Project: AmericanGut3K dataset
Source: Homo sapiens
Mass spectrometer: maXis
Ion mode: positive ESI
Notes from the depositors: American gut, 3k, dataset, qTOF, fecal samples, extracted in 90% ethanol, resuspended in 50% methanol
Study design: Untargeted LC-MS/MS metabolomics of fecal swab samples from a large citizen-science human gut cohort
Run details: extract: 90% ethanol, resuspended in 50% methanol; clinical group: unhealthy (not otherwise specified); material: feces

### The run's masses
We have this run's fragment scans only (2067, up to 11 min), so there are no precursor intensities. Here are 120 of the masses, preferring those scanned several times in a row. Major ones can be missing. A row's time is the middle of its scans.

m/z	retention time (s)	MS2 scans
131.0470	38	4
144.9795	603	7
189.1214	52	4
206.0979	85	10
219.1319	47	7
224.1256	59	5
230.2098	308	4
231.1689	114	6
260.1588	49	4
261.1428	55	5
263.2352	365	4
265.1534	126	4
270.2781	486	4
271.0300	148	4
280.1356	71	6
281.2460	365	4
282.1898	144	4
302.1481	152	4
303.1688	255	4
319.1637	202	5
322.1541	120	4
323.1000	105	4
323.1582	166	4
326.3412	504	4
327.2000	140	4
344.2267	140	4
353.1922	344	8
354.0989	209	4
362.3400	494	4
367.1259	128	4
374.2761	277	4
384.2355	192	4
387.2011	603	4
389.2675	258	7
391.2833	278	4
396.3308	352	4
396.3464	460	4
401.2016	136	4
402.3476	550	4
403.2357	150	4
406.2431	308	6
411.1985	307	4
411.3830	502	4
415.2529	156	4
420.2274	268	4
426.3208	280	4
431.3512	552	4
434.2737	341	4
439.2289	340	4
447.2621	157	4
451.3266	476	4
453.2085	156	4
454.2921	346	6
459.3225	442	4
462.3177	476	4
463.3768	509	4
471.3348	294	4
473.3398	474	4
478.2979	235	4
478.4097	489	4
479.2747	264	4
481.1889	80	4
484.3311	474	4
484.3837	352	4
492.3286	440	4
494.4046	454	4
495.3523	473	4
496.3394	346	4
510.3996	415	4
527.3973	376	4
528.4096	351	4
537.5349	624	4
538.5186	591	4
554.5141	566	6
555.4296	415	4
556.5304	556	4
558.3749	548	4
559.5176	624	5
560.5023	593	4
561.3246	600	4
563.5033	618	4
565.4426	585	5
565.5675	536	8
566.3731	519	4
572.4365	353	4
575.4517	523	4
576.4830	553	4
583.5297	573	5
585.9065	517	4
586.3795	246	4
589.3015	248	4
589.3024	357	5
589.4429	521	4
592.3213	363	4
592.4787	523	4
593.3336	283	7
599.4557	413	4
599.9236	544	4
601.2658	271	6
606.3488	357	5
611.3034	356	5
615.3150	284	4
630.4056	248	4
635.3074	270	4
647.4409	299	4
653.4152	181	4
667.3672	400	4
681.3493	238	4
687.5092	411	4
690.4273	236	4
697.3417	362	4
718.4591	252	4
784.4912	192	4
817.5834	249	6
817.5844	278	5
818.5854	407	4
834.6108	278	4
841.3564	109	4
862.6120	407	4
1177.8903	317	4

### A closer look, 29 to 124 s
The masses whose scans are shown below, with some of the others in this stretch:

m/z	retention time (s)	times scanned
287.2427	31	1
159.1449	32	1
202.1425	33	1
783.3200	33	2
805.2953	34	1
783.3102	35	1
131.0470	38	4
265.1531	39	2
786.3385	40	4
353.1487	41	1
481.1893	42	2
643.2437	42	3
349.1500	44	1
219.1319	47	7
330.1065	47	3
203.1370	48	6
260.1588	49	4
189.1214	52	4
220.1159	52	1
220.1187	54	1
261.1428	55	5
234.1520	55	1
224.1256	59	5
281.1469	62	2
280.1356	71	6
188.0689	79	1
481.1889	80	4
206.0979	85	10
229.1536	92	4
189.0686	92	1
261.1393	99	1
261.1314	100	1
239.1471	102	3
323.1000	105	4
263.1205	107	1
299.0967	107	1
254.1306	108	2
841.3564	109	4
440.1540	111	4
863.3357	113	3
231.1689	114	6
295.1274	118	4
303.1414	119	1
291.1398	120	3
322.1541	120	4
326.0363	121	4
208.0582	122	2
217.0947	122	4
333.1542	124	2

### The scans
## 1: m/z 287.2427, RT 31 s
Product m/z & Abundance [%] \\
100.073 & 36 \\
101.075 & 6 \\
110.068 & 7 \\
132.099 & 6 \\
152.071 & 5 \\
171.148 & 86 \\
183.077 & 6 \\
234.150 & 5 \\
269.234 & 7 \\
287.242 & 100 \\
[M+H]+ of C14H30N4O2; best candidate, uncertain: N1,N12-Diacetylspermine, CC(=O)NCCCNCCCCNCCCNC(C)=O.
Annotated peaks: 171.148 C9H19N2O+; 269.234 C14H29N4O+; 287.242 precursor
Structure candidates for C14H30N4O2 [M+H]+, most likely first: N1,N12-Diacetylspermine, CC(=O)NCCCNCCCCNCCCNC(C)=O, p=0.50; something else, p=0.50

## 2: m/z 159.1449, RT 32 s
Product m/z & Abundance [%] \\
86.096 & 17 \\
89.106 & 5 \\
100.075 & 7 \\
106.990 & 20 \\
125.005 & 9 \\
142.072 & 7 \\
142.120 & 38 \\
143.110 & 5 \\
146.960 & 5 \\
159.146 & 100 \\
Low-mass fragments fit 89.106 C4H13N2+.

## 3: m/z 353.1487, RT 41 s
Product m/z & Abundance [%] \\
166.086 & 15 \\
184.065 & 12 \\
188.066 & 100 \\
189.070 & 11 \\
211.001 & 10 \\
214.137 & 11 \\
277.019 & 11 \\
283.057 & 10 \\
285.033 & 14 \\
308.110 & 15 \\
Composition C18H22N2NaO4+; not identified further. This ion alone may not settle the call.
Annotated peaks: 166.086 C9H12NO2+; 188.066 C9H11NNaO2+

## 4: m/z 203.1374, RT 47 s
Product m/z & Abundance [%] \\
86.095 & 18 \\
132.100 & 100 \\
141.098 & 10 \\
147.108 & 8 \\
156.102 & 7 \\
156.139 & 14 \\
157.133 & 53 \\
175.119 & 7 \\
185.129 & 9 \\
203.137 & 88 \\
C9H19N2O3+; most likely C9H18N2O3 as [M+H]+. No structure assigned. Likely class: Carboxylic acids and derivatives.
Annotated peaks: 86.095 C5H12N+; 132.100 C6H14NO2+; 156.102 C8H14NO2+; 157.133 C8H17N2O+; 185.129 C9H17N2O2+; 203.137 precursor
Structure candidates for C9H18N2O3 [M+H]+, most likely first: Ala-Leu, CC(C)CC(NC(=O)C(C)N)C(=O)O, p=0.40; Ala-Ile, CCC(C)C(NC(=O)C(C)N)C(=O)O, p=0.21; something else, p=0.39

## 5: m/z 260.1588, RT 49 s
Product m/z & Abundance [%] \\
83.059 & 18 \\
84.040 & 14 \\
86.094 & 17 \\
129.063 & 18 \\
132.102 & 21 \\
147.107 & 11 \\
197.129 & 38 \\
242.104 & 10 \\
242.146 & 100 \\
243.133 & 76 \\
C11H22N3O4+; most likely C11H21N3O4 as [M+H]+. No structure assigned. Likely class: Carboxylic acids and derivatives.
Annotated peaks: 83.059 C4H7N2+; 132.102 C6H14NO2+; 197.129 C10H17N2O2+; 242.146 C11H20N3O3+; 243.133 C11H19N2O4+

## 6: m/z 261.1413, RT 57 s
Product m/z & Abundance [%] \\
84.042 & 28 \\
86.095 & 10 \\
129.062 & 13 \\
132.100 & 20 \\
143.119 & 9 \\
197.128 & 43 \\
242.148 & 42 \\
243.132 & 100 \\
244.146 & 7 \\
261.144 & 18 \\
C11H21N2O5+; most likely C11H20N2O5 as [M+H]+. No structure assigned. This scan alone may not settle the call.
Annotated peaks: 84.042 C4H6NO+; 86.095 C5H12N+; 132.100 C6H14NO2+; 197.128 C10H17N2O2+; 243.132 C11H19N2O4+; 261.144 precursor
Structure candidates for C11H20N2O5 [M+H]+, most likely first: gamma-Glutamylleucine, CC(C)CC(NC(=O)CCC(N)C(=O)O)C(=O)O, p=0.26; Glu-Leu, CC(C)CC(NC(=O)C(N)CCC(=O)O)C(=O)O, p=0.06; gamma-Glu-Ile, CCC(C)C(NC(=O)CCC(N)C(=O)O)C(=O)O, p=0.03; something else, p=0.65

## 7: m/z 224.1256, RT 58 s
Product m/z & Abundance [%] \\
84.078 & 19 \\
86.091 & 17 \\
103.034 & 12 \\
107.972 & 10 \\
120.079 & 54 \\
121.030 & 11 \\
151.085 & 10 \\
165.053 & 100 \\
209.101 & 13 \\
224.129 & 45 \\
C12H18NO3+; most likely C12H18NO3 as [M]+. No structure assigned. This scan alone may not settle the call.
Annotated peaks: 120.079 C8H10N+; 165.053 C9H9O3+; 224.129 precursor
Structure candidates for C12H18NO3 [M]+, most likely first: 4-Hydroxybenzoylcholine, C[N+](C)(C)CCOC(=O)c1ccc(O)cc1, p=0.26; something else, p=0.74

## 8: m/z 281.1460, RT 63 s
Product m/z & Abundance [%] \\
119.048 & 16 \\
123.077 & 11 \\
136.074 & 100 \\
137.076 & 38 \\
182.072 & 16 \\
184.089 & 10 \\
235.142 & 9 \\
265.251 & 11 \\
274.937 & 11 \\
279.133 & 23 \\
C14H21N2O4+; most likely C14H20N2O4 as [M+H]+. No structure assigned. This scan alone may not settle the call.
Annotated peaks: 119.048 C8H7O+; 123.077 C3H11N2O3+; 136.074 C8H10NO+; 235.142 C13H19N2O2+

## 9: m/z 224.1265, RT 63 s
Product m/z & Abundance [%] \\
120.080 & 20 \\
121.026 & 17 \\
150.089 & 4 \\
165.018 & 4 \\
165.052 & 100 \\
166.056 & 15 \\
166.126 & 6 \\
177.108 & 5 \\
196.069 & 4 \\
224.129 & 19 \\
C12H18NO3+; most likely C12H18NO3 as [M]+. No structure assigned. This scan alone may not settle the call.
Annotated peaks: 120.080 C8H10N+; 121.026 C7H5O2+; 150.089 C9H12NO+; 165.052 C9H9O3+

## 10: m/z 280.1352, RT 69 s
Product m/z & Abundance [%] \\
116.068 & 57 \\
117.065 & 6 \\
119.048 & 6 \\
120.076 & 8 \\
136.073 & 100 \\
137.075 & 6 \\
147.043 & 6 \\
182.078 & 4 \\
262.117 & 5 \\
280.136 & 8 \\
Tentative composition C11H22NO7+. This scan alone may not settle the call.
Annotated peaks: 116.068 C5H10NO2+; 119.048 C8H7O+; 136.073 C8H10NO+; 147.043 C9H7O2+; 280.136 precursor

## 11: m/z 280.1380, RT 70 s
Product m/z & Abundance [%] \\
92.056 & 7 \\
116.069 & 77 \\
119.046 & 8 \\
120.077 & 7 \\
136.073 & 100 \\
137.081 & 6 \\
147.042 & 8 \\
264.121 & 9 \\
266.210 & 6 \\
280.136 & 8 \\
Tentative composition C11H22NO7+. This scan alone may not settle the call.
Annotated peaks: 116.069 C5H10NO2+; 136.073 C8H10NO+; 137.081 C5H13O4+; 147.042 C9H7O2+; 280.136 precursor

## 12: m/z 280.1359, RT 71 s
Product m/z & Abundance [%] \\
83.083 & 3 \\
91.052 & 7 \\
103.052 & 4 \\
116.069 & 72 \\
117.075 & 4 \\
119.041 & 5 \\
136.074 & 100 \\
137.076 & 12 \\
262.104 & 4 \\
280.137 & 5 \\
Tentative composition C11H22NO7+. This scan alone may not settle the call.
Annotated peaks: 91.052 C7H7+; 103.052 C8H7+; 116.069 C5H10NO2+; 136.074 C8H10NO+; 280.137 precursor

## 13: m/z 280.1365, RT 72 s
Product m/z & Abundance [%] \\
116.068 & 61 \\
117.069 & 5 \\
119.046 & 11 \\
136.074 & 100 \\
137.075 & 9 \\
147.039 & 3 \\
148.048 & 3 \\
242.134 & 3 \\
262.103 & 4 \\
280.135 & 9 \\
Tentative composition C11H22NO7+. This scan alone may not settle the call.
Annotated peaks: 116.068 C5H10NO2+; 136.074 C8H10NO+; 280.135 precursor

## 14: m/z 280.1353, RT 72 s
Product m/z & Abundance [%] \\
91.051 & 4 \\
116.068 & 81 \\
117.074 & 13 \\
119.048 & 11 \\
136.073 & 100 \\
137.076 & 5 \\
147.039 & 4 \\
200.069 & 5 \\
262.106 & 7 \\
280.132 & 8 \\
Tentative composition C11H22NO7+. This scan alone may not settle the call.
Annotated peaks: 116.068 C5H10NO2+; 119.048 C8H7O+; 136.073 C8H10NO+

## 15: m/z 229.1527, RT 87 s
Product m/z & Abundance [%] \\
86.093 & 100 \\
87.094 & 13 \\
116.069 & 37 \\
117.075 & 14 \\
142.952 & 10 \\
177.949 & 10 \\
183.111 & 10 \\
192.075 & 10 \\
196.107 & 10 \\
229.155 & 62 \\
Composition C11H21N2O3+; not identified further. This scan alone may not settle the call. Much of the strong signal is not assigned to this ion.

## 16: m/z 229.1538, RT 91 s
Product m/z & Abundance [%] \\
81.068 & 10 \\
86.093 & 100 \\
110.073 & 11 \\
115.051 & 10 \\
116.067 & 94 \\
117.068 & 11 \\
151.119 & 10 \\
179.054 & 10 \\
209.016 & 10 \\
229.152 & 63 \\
C11H21N2O3+; most likely C11H20N2O3 as [M+H]+. No structure assigned. Much of the strong signal is not assigned to this ion.

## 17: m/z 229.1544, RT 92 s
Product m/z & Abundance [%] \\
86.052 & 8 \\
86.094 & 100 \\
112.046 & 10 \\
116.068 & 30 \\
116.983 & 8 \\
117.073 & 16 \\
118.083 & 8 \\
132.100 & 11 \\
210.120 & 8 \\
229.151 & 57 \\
C11H21N2O3+; most likely C11H20N2O3 as [M+H]+. No structure assigned. Likely class: Carboxylic acids and derivatives.
Annotated peaks: 86.094 C5H12N+; 132.100 C6H14NO2+; 229.151 precursor
Structure candidates for C11H20N2O3 [M+H]+, most likely first: Leucylproline, CC(C)CC(N)C(=O)N1CCCC1C(=O)O, p=0.10; something else, p=0.90

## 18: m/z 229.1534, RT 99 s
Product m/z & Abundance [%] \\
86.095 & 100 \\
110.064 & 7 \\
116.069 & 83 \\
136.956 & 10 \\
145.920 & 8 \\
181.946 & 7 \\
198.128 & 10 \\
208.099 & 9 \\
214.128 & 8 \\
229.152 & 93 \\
C11H21N2O3+; most likely C11H20N2O3 as [M+H]+. No structure assigned.
Annotated peaks: 86.095 C5H12N+; 116.069 C5H10NO2+; 229.152 precursor
Structure candidates for C11H20N2O3 [M+H]+, most likely first: H-Ile-Pro-OH, CCC(C)C(N)C(=O)N1CCCC1C(=O)O, p=0.23; Leucylproline, CC(C)CC(N)C(=O)N1CCCC1C(=O)O, p=0.07; something else, p=0.70

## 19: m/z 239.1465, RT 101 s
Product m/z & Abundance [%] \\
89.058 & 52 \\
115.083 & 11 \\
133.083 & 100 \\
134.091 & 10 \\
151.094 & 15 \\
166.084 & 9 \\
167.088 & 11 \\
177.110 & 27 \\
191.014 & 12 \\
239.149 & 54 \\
Composition C10H23O6+; not identified further. This scan alone may not settle the call.

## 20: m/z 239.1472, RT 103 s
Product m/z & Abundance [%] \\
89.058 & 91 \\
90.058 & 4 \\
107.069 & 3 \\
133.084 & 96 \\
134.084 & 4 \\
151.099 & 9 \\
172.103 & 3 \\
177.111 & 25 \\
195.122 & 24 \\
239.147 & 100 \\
Likely pentaethylene glycol, OCCOCCOCCOCCOCCO (C10H22O6, [M+H]+).
Annotated peaks: 89.058 C4H9O2+ (piece *CCOCCO); 177.111 C8H17O4+ (piece *CCOCCOCCOCCO); 195.122 C8H19O5+; 239.147 precursor
Structure candidates for C10H22O6 [M+H]+, most likely first: pentaethylene glycol, OCCOCCOCCOCCOCCO, p=0.74; something else, p=0.26

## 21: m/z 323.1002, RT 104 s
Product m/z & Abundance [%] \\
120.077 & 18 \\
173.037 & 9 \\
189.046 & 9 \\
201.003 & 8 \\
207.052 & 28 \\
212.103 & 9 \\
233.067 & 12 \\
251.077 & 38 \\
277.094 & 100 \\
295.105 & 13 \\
C18H15N2O4+; most likely C18H14N2O4 as [M+H]+. No structure assigned. This scan alone may not settle the call.
Annotated peaks: 207.052 C13H7N2O+; 251.077 C15H11N2O2+; 277.094 C17H13N2O2+; 295.105 C17H15N2O3+

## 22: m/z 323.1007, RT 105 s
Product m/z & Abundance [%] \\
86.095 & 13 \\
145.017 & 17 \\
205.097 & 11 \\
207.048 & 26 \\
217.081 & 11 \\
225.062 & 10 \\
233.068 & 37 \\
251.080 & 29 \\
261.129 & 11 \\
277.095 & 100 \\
C18H15N2O4+; most likely C18H14N2O4 as [M+H]+. No structure assigned. This scan alone may not settle the call.
Annotated peaks: 225.062 C13H9N2O2+; 233.068 C15H9N2O+; 251.080 C15H11N2O2+; 277.095 C17H13N2O2+

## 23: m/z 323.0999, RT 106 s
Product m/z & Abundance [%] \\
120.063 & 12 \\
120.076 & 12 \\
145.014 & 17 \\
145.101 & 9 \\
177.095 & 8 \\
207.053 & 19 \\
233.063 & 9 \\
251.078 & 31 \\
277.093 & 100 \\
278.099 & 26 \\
Tentative composition C18H15N2O4+. This scan alone may not settle the call.
Annotated peaks: 207.053 C13H7N2O+; 251.078 C15H11N2O2+; 277.093 C17H13N2O2+

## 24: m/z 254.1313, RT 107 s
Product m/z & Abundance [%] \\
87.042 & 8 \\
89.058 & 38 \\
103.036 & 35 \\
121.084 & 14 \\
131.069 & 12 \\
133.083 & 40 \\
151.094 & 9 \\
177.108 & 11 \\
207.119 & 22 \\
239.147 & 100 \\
Low-mass fragments fit 121.084 C5H13O3+, 103.036 C4H7O3+, 89.058 C4H9O2+, 87.042 C4H7O2+. Commonly read as 89.058 (polyethylene glycol unit), though other structures fit.

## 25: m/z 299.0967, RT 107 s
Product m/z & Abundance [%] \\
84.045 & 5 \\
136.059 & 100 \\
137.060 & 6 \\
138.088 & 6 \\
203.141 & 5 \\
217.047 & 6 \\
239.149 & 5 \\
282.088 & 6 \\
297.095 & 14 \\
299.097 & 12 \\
Candidate ion formulas, none certain: C11H15N4O6+, score 0.09.

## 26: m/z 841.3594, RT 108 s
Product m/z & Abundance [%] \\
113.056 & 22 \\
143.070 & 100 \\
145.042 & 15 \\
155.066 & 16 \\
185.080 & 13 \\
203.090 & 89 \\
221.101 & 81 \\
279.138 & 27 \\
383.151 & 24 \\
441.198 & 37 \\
C33H61O24+; most likely C33H60O24 as [M+H]+. No structure assigned.
Annotated peaks: 143.070 C7H11O3+; 185.080 C9H13O4+; 203.090 C9H15O5+; 221.101 C9H17O6+; 279.138 C19H19O2+; 383.151 C15H27O11+

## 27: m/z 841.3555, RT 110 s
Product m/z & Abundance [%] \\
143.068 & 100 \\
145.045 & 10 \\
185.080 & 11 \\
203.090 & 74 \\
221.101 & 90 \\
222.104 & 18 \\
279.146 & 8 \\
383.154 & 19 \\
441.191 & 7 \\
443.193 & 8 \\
C33H61O24+; most likely C33H60O24 as [M+H]+. No structure assigned.
Annotated peaks: 143.068 C7H11O3+; 185.080 C9H13O4+; 203.090 C9H15O5+; 221.101 C9H17O6+; 383.154 C15H27O11+; 443.193 C32H27O2+

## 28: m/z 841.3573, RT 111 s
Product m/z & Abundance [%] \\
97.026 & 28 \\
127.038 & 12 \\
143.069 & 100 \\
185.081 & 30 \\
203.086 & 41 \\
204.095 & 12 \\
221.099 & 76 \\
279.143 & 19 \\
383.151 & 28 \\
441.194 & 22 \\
C33H61O24+; most likely C33H60O24 as [M+H]+. No structure assigned.
Annotated peaks: 127.038 C6H7O3+; 143.069 C7H11O3+; 185.081 C9H13O4+; 203.086 C16H11+; 221.099 C9H17O6+; 279.143 C12H23O7+; 383.151 C15H27O11+; 441.194 C18H33O12+

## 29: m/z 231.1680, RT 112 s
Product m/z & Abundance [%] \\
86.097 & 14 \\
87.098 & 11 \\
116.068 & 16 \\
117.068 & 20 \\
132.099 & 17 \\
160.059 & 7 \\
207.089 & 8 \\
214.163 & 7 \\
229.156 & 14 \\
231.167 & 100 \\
Composition C11H23N2O3+; not identified further. This scan alone may not settle the call.

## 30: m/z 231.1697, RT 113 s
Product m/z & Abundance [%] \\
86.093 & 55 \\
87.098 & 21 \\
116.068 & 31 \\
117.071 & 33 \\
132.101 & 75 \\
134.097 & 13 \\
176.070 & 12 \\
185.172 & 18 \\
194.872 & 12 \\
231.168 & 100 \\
Composition C11H23N2O3+; not identified further. This scan alone may not settle the call.

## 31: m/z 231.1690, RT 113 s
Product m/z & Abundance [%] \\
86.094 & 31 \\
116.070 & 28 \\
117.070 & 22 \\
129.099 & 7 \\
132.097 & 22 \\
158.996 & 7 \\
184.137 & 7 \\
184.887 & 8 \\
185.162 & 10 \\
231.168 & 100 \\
C11H23N2O3+; most likely C11H22N2O3 as [M+H]+. No structure assigned.

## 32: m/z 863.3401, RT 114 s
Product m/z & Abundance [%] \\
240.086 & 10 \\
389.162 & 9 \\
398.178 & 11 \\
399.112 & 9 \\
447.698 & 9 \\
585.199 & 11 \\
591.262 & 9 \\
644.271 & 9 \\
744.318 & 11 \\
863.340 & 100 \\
Elutes with scan 26, and together they fit one molecule, C33H60O24, as [M+H]+ there and [M+Na]+ here. So this ion is probably C33H60NaO24+.
Annotated peaks: 389.162 C14H29O12+; 591.262 C25H44NaO14+

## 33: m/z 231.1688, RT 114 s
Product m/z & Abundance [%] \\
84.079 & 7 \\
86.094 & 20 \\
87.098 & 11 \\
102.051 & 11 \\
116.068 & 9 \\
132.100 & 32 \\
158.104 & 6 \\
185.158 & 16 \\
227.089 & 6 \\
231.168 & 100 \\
C11H23N2O3+; most likely C11H22N2O3 as [M+H]+. No structure assigned.

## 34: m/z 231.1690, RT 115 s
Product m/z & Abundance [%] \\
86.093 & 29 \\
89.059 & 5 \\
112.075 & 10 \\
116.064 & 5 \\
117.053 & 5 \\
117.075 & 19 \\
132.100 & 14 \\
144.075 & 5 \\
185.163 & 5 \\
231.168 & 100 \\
Composition C11H23N2O3+; not identified further. This scan alone may not settle the call.

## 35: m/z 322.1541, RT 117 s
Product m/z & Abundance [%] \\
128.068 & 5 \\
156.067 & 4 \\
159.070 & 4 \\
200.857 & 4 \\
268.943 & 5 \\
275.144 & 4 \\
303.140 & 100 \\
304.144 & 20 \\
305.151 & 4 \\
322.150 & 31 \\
Tentative composition C19H20N3O2+. This scan alone may not settle the call.

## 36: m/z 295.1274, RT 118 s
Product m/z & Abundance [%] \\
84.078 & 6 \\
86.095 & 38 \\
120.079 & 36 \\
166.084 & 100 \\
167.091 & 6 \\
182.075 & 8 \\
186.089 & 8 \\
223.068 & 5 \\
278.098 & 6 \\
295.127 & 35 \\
Likely Glutamylphenylalanine, NC(CCC(=O)NC(Cc1ccccc1)C(=O)O)C(=O)O (C14H18N2O5, [M+H]+).
Annotated peaks: 84.078 C5H10N+; 86.095 C5H12N+; 120.079 C8H10N+ phenylalanine immonium; 166.084 C9H12NO2+ (piece *NC(Cc1ccccc1)C(=O)O); 167.091 C6H15O5+; 186.089 C12H12NO+; 223.068 C10H11N2O4+; 278.098 C14H16NO5+; 295.127 precursor
Structure candidates for C14H18N2O5 [M+H]+, most likely first: Glutamylphenylalanine, NC(CCC(=O)NC(Cc1ccccc1)C(=O)O)C(=O)O, p=0.82; something else, p=0.18

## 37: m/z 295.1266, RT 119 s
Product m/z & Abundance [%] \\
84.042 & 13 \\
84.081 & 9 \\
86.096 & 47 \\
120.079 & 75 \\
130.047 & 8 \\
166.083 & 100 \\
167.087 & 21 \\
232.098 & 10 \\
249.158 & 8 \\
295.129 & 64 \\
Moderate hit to Glutamylphenylalanine, C(N)(CCC(=O)NC(Cc1ccccc1)C(=O)O)C(=O)O; C14H18N2O5 as [M+H]+. The formula is firmer than the structure.
Annotated peaks: 120.079 C8H10N+; 166.083 C9H12NO2+; 295.129 precursor

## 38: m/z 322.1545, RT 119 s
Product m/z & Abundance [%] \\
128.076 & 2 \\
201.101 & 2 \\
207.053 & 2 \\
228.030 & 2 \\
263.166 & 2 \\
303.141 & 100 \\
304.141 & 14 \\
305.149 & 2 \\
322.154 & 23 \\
Tentative composition C19H20N3O2+. This scan alone may not settle the call.

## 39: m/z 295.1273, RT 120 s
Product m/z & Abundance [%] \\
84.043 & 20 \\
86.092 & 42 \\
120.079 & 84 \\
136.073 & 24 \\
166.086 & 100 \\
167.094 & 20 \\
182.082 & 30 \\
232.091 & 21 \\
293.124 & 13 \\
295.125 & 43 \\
[M+H]+ of C14H18N2O5; best candidate, uncertain: Glutamylphenylalanine, NC(CCC(=O)NC(Cc1ccccc1)C(=O)O)C(=O)O. Likely class: Carboxylic acids and derivatives.
Annotated peaks: 84.043 C4H6NO+; 120.079 C8H10N+; 136.073 C8H10NO+; 166.086 C9H12NO2+; 295.125 precursor
Structure candidates for C14H18N2O5 [M+H]+, most likely first: Glutamylphenylalanine, NC(CCC(=O)NC(Cc1ccccc1)C(=O)O)C(=O)O, p=0.56; something else, p=0.44

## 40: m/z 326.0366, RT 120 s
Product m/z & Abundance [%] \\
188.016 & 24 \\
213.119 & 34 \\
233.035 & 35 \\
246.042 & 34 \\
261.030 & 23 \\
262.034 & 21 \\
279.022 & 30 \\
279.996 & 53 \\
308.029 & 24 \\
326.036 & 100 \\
Likely Urothion, CSc1c(C(O)CO)sc2nc3nc(N)[nH]c(=O)c3nc12 (C11H11N5O3S2, [M+H]+).
Annotated peaks: 246.042 C10H8N5OS+; 262.034 C10H8N5O2S+; 279.996 C9H6N5O2S2+; 326.036 precursor
Structure candidates for C11H11N5O3S2 [M+H]+, most likely first: Urothion, CSc1c(C(O)CO)sc2nc3nc(N)[nH]c(=O)c3nc12, p=0.81; something else, p=0.19

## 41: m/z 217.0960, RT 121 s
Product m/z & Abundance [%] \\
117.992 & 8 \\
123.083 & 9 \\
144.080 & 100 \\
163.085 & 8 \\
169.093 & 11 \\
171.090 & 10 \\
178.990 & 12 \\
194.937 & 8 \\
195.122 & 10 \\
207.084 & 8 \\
Candidate ion formulas, none certain: C12H13N2O2+, score 0.78. The first would be C12H12N2O2 as [M+H]+. Assuming C12H13N2O2+: peaks explained: 171.090 C11H11N2+, 163.085 C9H11N2O+, 144.080 C10H10N+.

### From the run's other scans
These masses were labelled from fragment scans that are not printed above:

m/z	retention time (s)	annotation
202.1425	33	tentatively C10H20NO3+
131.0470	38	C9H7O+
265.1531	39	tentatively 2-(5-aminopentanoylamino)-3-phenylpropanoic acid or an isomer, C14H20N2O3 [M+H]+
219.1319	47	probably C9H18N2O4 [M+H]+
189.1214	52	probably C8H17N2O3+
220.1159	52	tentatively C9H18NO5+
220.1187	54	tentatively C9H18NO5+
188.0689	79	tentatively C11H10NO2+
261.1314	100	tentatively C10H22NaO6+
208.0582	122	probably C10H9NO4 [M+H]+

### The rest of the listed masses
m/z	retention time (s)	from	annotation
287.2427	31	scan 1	tentatively N1,N12-Diacetylspermine, C14H30N4O2 [M+H]+
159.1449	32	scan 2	unknown
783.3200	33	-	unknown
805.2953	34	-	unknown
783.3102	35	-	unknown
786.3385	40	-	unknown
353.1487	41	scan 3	probably C18H22N2NaO4+
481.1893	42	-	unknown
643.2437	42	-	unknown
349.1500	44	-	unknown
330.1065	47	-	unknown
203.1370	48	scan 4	probably C9H18N2O3 [M+H]+
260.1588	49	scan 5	probably C11H21N3O4 [M+H]+
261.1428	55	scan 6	probably C11H20N2O5 [M+H]+
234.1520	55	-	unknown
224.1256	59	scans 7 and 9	probably C12H18NO3 [M]+
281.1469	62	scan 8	probably C14H20N2O4 [M+H]+
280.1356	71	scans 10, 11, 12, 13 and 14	tentatively C11H22NO7+
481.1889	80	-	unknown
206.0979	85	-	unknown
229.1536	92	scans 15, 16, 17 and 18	probably C11H20N2O3 [M+H]+ (the spectrum may be mixed)
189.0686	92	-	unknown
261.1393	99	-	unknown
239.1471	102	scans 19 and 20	likely pentaethylene glycol, C10H22O6 [M+H]+, usually a lab contaminant
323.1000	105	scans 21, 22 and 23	probably C18H14N2O4 [M+H]+
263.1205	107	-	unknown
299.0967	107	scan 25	unknown
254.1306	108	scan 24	unknown
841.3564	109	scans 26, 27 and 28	probably C33H60O24 [M+H]+
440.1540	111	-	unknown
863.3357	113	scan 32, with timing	probably [M+Na]+ of the molecule that gives 841.3564 (C33H60O24)
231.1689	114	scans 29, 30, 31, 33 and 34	probably C11H22N2O3 [M+H]+
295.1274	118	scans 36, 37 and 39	likely Glutamylphenylalanine, C14H18N2O5 [M+H]+
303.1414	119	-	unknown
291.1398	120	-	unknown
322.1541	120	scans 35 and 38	tentatively C19H20N3O2+
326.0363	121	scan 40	likely Urothion, C11H11N5O3S2 [M+H]+
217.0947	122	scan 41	unknown
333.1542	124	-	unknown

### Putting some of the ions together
- At 109 s, 2 masses probably come from one molecule, C33H60O24: 841.3564 [M+H]+ and 863.3357 [M+Na]+.